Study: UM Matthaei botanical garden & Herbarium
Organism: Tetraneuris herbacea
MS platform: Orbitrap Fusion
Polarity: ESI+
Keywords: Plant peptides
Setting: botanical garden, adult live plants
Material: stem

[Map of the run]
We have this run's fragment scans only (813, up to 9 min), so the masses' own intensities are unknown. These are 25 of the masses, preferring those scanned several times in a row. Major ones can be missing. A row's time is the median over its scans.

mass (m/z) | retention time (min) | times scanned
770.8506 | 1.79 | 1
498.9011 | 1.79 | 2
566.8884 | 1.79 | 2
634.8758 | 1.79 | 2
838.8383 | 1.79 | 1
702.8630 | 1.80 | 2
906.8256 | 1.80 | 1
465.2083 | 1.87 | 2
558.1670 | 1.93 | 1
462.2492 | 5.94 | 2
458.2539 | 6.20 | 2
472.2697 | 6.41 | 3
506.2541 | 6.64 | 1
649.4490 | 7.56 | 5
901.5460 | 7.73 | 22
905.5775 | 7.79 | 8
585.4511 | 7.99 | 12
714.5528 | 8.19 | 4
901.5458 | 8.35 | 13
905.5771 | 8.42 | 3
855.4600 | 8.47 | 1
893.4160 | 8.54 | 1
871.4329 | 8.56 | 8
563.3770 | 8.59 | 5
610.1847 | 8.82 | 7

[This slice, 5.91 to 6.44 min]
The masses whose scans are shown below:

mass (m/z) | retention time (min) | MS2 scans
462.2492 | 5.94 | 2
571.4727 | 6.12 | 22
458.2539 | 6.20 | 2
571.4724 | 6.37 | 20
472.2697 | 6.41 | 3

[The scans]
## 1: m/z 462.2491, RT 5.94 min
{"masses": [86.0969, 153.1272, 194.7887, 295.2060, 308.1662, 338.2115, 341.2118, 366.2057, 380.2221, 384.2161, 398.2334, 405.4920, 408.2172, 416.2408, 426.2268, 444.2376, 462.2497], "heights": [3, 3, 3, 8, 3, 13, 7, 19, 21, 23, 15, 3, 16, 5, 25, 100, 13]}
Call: Ion C25H36NO7+, likely [M+H]+ of C25H35NO7; structure open. Confidence 0.73.
Annotated peaks: m/z 462.2497 C25H36NO7+ (precursor); m/z 444.2376 C25H34NO6+ (H2O lost); m/z 426.2268 C25H32NO5+ (2 H2O lost); m/z 408.2172 C25H30NO4+ (3 H2O lost); m/z 398.2334 C24H32NO4+ (CH2O2 + H2O lost); m/z 384.2161 C23H30NO4+ (C2H6O3 lost); m/z 380.2221 C24H30NO3+; m/z 366.2057 C23H28NO3+; m/z 341.2118 C22H29O3+; m/z 338.2115 C22H28NO2+; m/z 295.2060 C21H27O+

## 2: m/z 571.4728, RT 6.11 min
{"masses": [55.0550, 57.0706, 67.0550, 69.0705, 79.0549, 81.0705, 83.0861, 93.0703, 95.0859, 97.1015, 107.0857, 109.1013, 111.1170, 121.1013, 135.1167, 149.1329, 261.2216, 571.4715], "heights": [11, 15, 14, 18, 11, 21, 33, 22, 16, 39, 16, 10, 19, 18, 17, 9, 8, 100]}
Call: Ion formula C37H63O4+; adduct and structure open. Confidence 0.99. Class: Glycerolipids.
Annotated peaks: m/z 571.4715 C37H63O4+ (precursor); m/z 261.2216 C18H29O+; m/z 149.1329 C11H17+; m/z 135.1167 C10H15+; m/z 121.1013 C9H13+; m/z 111.1170 C8H15+; m/z 109.1013 C8H13+; m/z 107.0857 C8H11+; m/z 97.1015 C7H13+; m/z 95.0859 C7H11+; m/z 93.0703 C7H9+; m/z 83.0861 C6H11+; m/z 81.0705 C6H9+; m/z 79.0549 C6H7+; m/z 69.0705 C5H9+; m/z 67.0550 C5H7+; m/z 57.0706 C4H9+; m/z 55.0550 C4H7+

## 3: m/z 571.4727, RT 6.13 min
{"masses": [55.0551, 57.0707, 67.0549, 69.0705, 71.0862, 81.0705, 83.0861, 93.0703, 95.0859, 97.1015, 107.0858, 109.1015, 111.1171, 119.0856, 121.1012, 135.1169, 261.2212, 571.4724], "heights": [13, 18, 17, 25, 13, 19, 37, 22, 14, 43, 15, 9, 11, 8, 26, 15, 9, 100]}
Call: Ion formula C37H63O4+; adduct and structure open. Confidence 0.99. Class: Glycerolipids.
Annotated peaks: m/z 571.4724 C37H63O4+ (precursor); m/z 261.2212 C18H29O+; m/z 135.1169 C10H15+; m/z 121.1012 C9H13+; m/z 119.0856 C9H11+; m/z 111.1171 C8H15+; m/z 109.1015 C8H13+; m/z 107.0858 C8H11+; m/z 97.1015 C7H13+; m/z 95.0859 C7H11+; m/z 93.0703 C7H9+; m/z 83.0861 C6H11+; m/z 81.0705 C6H9+; m/z 71.0862 C5H11+; m/z 69.0705 C5H9+; m/z 67.0549 C5H7+; m/z 57.0707 C4H9+; m/z 55.0551 C4H7+

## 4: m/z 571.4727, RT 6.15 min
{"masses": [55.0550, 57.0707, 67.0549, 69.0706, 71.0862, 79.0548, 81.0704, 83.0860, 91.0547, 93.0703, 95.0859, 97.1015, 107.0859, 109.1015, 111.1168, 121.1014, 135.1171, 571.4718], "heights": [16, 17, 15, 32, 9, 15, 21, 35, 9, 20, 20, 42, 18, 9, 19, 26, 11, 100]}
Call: Ion formula C37H63O4+; adduct and structure open. Confidence 0.99. Class: Glycerolipids.
Annotated peaks: m/z 571.4718 C37H63O4+ (precursor); m/z 135.1171 C10H15+; m/z 121.1014 C9H13+; m/z 111.1168 C8H15+; m/z 109.1015 C8H13+; m/z 107.0859 C8H11+; m/z 97.1015 C7H13+; m/z 95.0859 C7H11+; m/z 93.0703 C7H9+; m/z 91.0547 C7H7+; m/z 83.0860 C6H11+; m/z 81.0704 C6H9+; m/z 79.0548 C6H7+; m/z 71.0862 C5H11+; m/z 69.0706 C5H9+; m/z 67.0549 C5H7+; m/z 57.0707 C4H9+; m/z 55.0550 C4H7+

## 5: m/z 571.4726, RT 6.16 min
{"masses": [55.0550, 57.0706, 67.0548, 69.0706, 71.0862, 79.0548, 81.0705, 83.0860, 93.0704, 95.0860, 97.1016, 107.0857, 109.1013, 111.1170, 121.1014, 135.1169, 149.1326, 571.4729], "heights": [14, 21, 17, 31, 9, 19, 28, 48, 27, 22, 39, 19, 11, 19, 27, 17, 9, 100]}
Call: Ion formula C37H63O4+; adduct and structure open. Confidence 0.99. Class: Glycerolipids.
Annotated peaks: m/z 571.4729 C37H63O4+ (precursor); m/z 149.1326 C11H17+; m/z 135.1169 C10H15+; m/z 121.1014 C9H13+; m/z 111.1170 C8H15+; m/z 109.1013 C8H13+; m/z 107.0857 C8H11+; m/z 97.1016 C7H13+; m/z 95.0860 C7H11+; m/z 93.0704 C7H9+; m/z 83.0860 C6H11+; m/z 81.0705 C6H9+; m/z 79.0548 C6H7+; m/z 71.0862 C5H11+; m/z 69.0706 C5H9+; m/z 67.0548 C5H7+; m/z 57.0706 C4H9+; m/z 55.0550 C4H7+

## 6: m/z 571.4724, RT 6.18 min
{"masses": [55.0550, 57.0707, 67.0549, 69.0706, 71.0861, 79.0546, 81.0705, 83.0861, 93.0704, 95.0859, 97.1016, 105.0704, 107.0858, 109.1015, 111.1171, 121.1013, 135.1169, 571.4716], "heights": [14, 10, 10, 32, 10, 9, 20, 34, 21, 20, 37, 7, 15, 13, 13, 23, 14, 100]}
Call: Ion formula C37H63O4+; adduct and structure open. Confidence 0.99.
Annotated peaks: m/z 571.4716 C37H63O4+ (precursor); m/z 135.1169 C10H15+; m/z 121.1013 C9H13+; m/z 111.1171 C8H15+; m/z 109.1015 C8H13+; m/z 107.0858 C8H11+; m/z 105.0704 C8H9+; m/z 97.1016 C7H13+; m/z 95.0859 C7H11+; m/z 93.0704 C7H9+; m/z 83.0861 C6H11+; m/z 81.0705 C6H9+; m/z 79.0546 C6H7+; m/z 71.0861 C5H11+; m/z 69.0706 C5H9+; m/z 67.0549 C5H7+; m/z 57.0707 C4H9+; m/z 55.0550 C4H7+

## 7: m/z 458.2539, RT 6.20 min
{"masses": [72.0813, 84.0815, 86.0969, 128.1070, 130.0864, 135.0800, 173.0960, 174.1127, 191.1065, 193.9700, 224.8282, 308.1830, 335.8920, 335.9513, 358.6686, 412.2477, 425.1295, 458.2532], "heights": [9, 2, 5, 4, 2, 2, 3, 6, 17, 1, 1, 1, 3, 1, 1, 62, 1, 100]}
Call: Ion C26H36NO6+, likely [M+H]+ of C26H35NO6; structure open. Confidence 0.81.
Annotated peaks: m/z 458.2532 C26H36NO6+ (precursor); m/z 412.2477 C25H34NO4+ (CH2O2 lost); m/z 191.1065 C12H15O2+; m/z 174.1127 C8H16NO3+; m/z 173.0960 C12H13O+; m/z 128.1070 C7H14NO+; m/z 86.0969 C5H12N+; m/z 72.0813 C4H10N+

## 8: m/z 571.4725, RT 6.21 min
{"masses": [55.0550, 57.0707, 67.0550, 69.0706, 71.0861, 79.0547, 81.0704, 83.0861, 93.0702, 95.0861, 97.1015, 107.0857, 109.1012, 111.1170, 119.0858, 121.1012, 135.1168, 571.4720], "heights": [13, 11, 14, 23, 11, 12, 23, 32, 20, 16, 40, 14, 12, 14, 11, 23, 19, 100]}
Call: Ion formula C37H63O4+; adduct and structure open. Confidence 0.99. Class: Glycerolipids.
Annotated peaks: m/z 571.4720 C37H63O4+ (precursor); m/z 135.1168 C10H15+; m/z 121.1012 C9H13+; m/z 119.0858 C9H11+; m/z 111.1170 C8H15+; m/z 109.1012 C8H13+; m/z 107.0857 C8H11+; m/z 97.1015 C7H13+; m/z 95.0861 C7H11+; m/z 93.0702 C7H9+; m/z 83.0861 C6H11+; m/z 81.0704 C6H9+; m/z 79.0547 C6H7+; m/z 71.0861 C5H11+; m/z 69.0706 C5H9+; m/z 67.0550 C5H7+; m/z 57.0707 C4H9+; m/z 55.0550 C4H7+

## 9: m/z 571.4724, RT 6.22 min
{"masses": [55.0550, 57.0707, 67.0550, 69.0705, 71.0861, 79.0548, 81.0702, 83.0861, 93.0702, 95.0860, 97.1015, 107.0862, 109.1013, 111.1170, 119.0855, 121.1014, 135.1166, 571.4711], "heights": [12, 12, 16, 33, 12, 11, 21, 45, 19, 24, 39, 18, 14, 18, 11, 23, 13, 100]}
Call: Ion formula C37H63O4+; adduct and structure open. Confidence 0.99. Class: Glycerolipids.
Annotated peaks: m/z 571.4711 C37H63O4+ (precursor); m/z 135.1166 C10H15+; m/z 121.1014 C9H13+; m/z 119.0855 C9H11+; m/z 111.1170 C8H15+; m/z 109.1013 C8H13+; m/z 107.0862 C8H11+; m/z 97.1015 C7H13+; m/z 95.0860 C7H11+; m/z 93.0702 C7H9+; m/z 83.0861 C6H11+; m/z 81.0702 C6H9+; m/z 79.0548 C6H7+; m/z 71.0861 C5H11+; m/z 69.0705 C5H9+; m/z 67.0550 C5H7+; m/z 57.0707 C4H9+; m/z 55.0550 C4H7+

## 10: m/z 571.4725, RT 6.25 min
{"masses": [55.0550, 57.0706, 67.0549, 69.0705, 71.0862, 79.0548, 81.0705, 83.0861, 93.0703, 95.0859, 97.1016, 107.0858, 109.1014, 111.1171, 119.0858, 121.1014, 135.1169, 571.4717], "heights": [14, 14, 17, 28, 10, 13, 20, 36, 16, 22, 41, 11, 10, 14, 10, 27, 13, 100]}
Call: Ion formula C37H63O4+; adduct and structure open. Confidence 0.99. Class: Glycerolipids.
Annotated peaks: m/z 571.4717 C37H63O4+ (precursor); m/z 135.1169 C10H15+; m/z 121.1014 C9H13+; m/z 119.0858 C9H11+; m/z 111.1171 C8H15+; m/z 109.1014 C8H13+; m/z 107.0858 C8H11+; m/z 97.1016 C7H13+; m/z 95.0859 C7H11+; m/z 93.0703 C7H9+; m/z 83.0861 C6H11+; m/z 81.0705 C6H9+; m/z 79.0548 C6H7+; m/z 71.0862 C5H11+; m/z 69.0705 C5H9+; m/z 67.0549 C5H7+; m/z 57.0706 C4H9+; m/z 55.0550 C4H7+

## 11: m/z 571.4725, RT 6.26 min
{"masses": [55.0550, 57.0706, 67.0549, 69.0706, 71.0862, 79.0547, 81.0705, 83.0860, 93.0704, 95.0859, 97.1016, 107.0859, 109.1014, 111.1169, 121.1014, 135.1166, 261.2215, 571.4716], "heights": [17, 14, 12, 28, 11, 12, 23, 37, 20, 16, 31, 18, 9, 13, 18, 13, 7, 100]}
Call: Ion formula C37H63O4+; adduct and structure open. Confidence 0.99. Class: Glycerolipids.
Annotated peaks: m/z 571.4716 C37H63O4+ (precursor); m/z 261.2215 C18H29O+; m/z 135.1166 C10H15+; m/z 121.1014 C9H13+; m/z 111.1169 C8H15+; m/z 109.1014 C8H13+; m/z 107.0859 C8H11+; m/z 97.1016 C7H13+; m/z 95.0859 C7H11+; m/z 93.0704 C7H9+; m/z 83.0860 C6H11+; m/z 81.0705 C6H9+; m/z 79.0547 C6H7+; m/z 71.0862 C5H11+; m/z 69.0706 C5H9+; m/z 67.0549 C5H7+; m/z 57.0706 C4H9+; m/z 55.0550 C4H7+

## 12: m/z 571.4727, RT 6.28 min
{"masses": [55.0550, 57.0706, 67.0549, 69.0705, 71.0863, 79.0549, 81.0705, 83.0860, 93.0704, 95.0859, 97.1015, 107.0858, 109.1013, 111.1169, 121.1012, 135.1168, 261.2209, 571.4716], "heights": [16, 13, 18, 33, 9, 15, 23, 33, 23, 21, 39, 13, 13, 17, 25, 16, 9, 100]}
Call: Ion formula C37H63O4+; adduct and structure open. Confidence 0.99. Class: Glycerolipids.
Annotated peaks: m/z 571.4716 C37H63O4+ (precursor); m/z 261.2209 C18H29O+; m/z 135.1168 C10H15+; m/z 121.1012 C9H13+; m/z 111.1169 C8H15+; m/z 109.1013 C8H13+; m/z 107.0858 C8H11+; m/z 97.1015 C7H13+; m/z 95.0859 C7H11+; m/z 93.0704 C7H9+; m/z 83.0860 C6H11+; m/z 81.0705 C6H9+; m/z 79.0549 C6H7+; m/z 71.0863 C5H11+; m/z 69.0705 C5H9+; m/z 67.0549 C5H7+; m/z 57.0706 C4H9+; m/z 55.0550 C4H7+

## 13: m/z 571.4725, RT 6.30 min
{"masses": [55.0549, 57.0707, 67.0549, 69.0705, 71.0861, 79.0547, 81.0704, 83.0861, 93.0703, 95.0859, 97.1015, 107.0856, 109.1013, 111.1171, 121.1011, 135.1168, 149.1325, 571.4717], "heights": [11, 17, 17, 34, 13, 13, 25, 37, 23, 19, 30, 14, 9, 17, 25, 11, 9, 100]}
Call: Ion formula C37H63O4+; adduct and structure open. Confidence 0.99. Class: Glycerolipids.
Annotated peaks: m/z 571.4717 C37H63O4+ (precursor); m/z 149.1325 C11H17+; m/z 135.1168 C10H15+; m/z 121.1011 C9H13+; m/z 111.1171 C8H15+; m/z 109.1013 C8H13+; m/z 107.0856 C8H11+; m/z 97.1015 C7H13+; m/z 95.0859 C7H11+; m/z 93.0703 C7H9+; m/z 83.0861 C6H11+; m/z 81.0704 C6H9+; m/z 79.0547 C6H7+; m/z 71.0861 C5H11+; m/z 69.0705 C5H9+; m/z 67.0549 C5H7+; m/z 57.0707 C4H9+; m/z 55.0549 C4H7+

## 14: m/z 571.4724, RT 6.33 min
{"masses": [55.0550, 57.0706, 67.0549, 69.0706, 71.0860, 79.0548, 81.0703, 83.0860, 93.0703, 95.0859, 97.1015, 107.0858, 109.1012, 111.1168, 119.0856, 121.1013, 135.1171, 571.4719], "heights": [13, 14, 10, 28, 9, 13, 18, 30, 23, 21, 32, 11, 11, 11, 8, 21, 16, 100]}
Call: Ion formula C37H63O4+; adduct and structure open. Confidence 0.99.
Annotated peaks: m/z 571.4719 C37H63O4+ (precursor); m/z 135.1171 C10H15+; m/z 121.1013 C9H13+; m/z 119.0856 C9H11+; m/z 111.1168 C8H15+; m/z 109.1012 C8H13+; m/z 107.0858 C8H11+; m/z 97.1015 C7H13+; m/z 95.0859 C7H11+; m/z 93.0703 C7H9+; m/z 83.0860 C6H11+; m/z 81.0703 C6H9+; m/z 79.0548 C6H7+; m/z 71.0860 C5H11+; m/z 69.0706 C5H9+; m/z 67.0549 C5H7+; m/z 57.0706 C4H9+; m/z 55.0550 C4H7+

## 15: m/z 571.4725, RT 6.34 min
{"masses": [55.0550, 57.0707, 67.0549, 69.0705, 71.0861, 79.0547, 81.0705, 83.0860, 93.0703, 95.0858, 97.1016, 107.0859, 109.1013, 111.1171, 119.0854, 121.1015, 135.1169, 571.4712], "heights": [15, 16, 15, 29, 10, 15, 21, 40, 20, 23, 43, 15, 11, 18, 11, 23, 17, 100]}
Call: Ion formula C37H63O4+; adduct and structure open. Confidence 0.99. Class: Glycerolipids.
Annotated peaks: m/z 571.4712 C37H63O4+ (precursor); m/z 135.1169 C10H15+; m/z 121.1015 C9H13+; m/z 119.0854 C9H11+; m/z 111.1171 C8H15+; m/z 109.1013 C8H13+; m/z 107.0859 C8H11+; m/z 97.1016 C7H13+; m/z 95.0858 C7H11+; m/z 93.0703 C7H9+; m/z 83.0860 C6H11+; m/z 81.0705 C6H9+; m/z 79.0547 C6H7+; m/z 71.0861 C5H11+; m/z 69.0705 C5H9+; m/z 67.0549 C5H7+; m/z 57.0707 C4H9+; m/z 55.0550 C4H7+

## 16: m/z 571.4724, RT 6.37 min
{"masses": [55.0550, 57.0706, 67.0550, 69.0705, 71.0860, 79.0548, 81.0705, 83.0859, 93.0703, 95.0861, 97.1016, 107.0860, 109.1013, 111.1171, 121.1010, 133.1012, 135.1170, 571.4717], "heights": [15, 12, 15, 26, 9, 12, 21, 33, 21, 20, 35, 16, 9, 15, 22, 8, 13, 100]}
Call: Ion formula C37H63O4+; adduct and structure open. Confidence 0.99.
Annotated peaks: m/z 571.4717 C37H63O4+ (precursor); m/z 135.1170 C10H15+; m/z 133.1012 C10H13+; m/z 121.1010 C9H13+; m/z 111.1171 C8H15+; m/z 109.1013 C8H13+; m/z 107.0860 C8H11+; m/z 97.1016 C7H13+; m/z 95.0861 C7H11+; m/z 93.0703 C7H9+; m/z 83.0859 C6H11+; m/z 81.0705 C6H9+; m/z 79.0548 C6H7+; m/z 71.0860 C5H11+; m/z 69.0705 C5H9+; m/z 67.0550 C5H7+; m/z 57.0706 C4H9+; m/z 55.0550 C4H7+

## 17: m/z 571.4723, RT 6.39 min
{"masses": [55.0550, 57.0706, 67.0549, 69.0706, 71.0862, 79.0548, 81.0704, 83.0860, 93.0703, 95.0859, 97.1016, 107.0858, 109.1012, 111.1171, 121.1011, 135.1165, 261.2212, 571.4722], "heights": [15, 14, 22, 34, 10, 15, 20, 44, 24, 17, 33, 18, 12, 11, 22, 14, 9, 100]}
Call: Ion formula C37H63O4+; adduct and structure open. Confidence 0.99.
Annotated peaks: m/z 571.4722 C37H63O4+ (precursor); m/z 261.2212 C18H29O+; m/z 135.1165 C10H15+; m/z 121.1011 C9H13+; m/z 111.1171 C8H15+; m/z 109.1012 C8H13+; m/z 107.0858 C8H11+; m/z 97.1016 C7H13+; m/z 95.0859 C7H11+; m/z 93.0703 C7H9+; m/z 83.0860 C6H11+; m/z 81.0704 C6H9+; m/z 79.0548 C6H7+; m/z 71.0862 C5H11+; m/z 69.0706 C5H9+; m/z 67.0549 C5H7+; m/z 57.0706 C4H9+; m/z 55.0550 C4H7+

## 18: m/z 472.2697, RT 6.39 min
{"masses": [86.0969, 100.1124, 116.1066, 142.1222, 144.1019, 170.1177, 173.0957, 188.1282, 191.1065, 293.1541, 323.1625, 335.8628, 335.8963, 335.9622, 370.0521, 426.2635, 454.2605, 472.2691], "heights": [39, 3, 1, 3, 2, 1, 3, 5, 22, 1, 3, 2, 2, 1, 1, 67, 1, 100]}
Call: Ion C27H38NO6+, likely [M+H]+ of C27H37NO6; structure open. Confidence 0.95.
Annotated peaks: m/z 472.2691 C27H38NO6+ (precursor); m/z 426.2635 C26H36NO4+ (CH2O2 lost); m/z 191.1065 C12H15O2+; m/z 188.1282 C9H18NO3+; m/z 173.0957 C12H13O+; m/z 100.1124 C6H14N+; m/z 86.0969 C5H12N+
Possible structures for C27H37NO6 [M+H]+ (probability): 0.10 CC(C)CC(NCC(O)COc1ccc(C(C)(C)c2ccc(OCC3CO3)cc2)cc1)C(=O)O (in silico); 0.90 other

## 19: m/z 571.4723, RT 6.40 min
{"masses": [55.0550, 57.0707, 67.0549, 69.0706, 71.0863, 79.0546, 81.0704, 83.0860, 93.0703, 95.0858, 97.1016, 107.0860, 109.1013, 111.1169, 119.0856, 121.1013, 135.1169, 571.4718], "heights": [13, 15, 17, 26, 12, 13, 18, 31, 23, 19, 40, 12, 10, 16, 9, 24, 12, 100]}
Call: Ion formula C37H63O4+; adduct and structure open. Confidence 0.99.
Annotated peaks: m/z 571.4718 C37H63O4+ (precursor); m/z 135.1169 C10H15+; m/z 121.1013 C9H13+; m/z 119.0856 C9H11+; m/z 111.1169 C8H15+; m/z 109.1013 C8H13+; m/z 107.0860 C8H11+; m/z 97.1016 C7H13+; m/z 95.0858 C7H11+; m/z 93.0703 C7H9+; m/z 83.0860 C6H11+; m/z 81.0704 C6H9+; m/z 79.0546 C6H7+; m/z 71.0863 C5H11+; m/z 69.0706 C5H9+; m/z 67.0549 C5H7+; m/z 57.0707 C4H9+; m/z 55.0550 C4H7+

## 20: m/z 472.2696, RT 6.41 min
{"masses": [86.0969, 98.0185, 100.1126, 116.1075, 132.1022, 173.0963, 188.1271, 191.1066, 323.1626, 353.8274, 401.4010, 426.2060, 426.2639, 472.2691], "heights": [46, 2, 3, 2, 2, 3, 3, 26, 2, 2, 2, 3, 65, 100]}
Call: Ion C27H38NO6+, likely [M+H]+ of C27H37NO6; structure open. Confidence 0.94.
Annotated peaks: m/z 472.2691 C27H38NO6+ (precursor); m/z 426.2639 C26H36NO4+ (CH2O2 lost); m/z 191.1066 C12H15O2+; m/z 173.0963 C12H13O+; m/z 100.1126 C6H14N+; m/z 86.0969 C5H12N+
Possible structures for C27H37NO6 [M+H]+ (probability): 0.10 CC(C)CC(NCC(O)COc1ccc(C(C)(C)c2ccc(OCC3CO3)cc2)cc1)C(=O)O (in silico); 0.90 other

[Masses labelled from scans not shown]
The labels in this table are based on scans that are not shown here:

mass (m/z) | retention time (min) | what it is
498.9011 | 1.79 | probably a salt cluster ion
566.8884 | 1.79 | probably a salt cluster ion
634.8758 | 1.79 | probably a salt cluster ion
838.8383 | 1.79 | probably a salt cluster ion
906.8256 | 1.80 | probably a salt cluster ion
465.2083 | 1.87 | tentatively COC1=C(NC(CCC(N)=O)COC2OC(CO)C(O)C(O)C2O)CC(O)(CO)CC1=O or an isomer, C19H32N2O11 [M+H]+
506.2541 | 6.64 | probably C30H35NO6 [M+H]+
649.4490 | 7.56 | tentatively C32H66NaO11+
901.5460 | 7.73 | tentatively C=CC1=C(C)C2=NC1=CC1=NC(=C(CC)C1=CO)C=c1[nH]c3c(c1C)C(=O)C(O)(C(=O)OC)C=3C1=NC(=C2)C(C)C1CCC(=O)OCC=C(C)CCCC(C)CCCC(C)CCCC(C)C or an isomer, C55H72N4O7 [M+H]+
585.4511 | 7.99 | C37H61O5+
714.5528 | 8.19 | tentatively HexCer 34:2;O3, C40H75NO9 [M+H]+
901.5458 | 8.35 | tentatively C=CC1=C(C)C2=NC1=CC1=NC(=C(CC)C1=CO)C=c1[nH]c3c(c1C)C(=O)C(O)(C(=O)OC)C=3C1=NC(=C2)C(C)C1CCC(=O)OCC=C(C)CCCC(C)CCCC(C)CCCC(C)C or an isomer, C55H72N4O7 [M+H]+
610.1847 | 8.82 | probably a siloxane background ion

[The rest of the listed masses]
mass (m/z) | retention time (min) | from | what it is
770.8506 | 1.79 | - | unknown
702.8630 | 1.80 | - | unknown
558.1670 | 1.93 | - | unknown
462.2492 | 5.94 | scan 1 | probably C25H35NO7 [M+H]+
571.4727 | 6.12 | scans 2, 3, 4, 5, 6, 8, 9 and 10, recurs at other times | C37H63O4+ (perhaps background, or a peak's tail)
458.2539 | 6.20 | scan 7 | probably C26H35NO6 [M+H]+
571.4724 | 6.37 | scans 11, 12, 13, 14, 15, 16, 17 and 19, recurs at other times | C37H63O4+ (perhaps background, or a peak's tail)
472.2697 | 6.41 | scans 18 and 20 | probably C27H37NO6 [M+H]+
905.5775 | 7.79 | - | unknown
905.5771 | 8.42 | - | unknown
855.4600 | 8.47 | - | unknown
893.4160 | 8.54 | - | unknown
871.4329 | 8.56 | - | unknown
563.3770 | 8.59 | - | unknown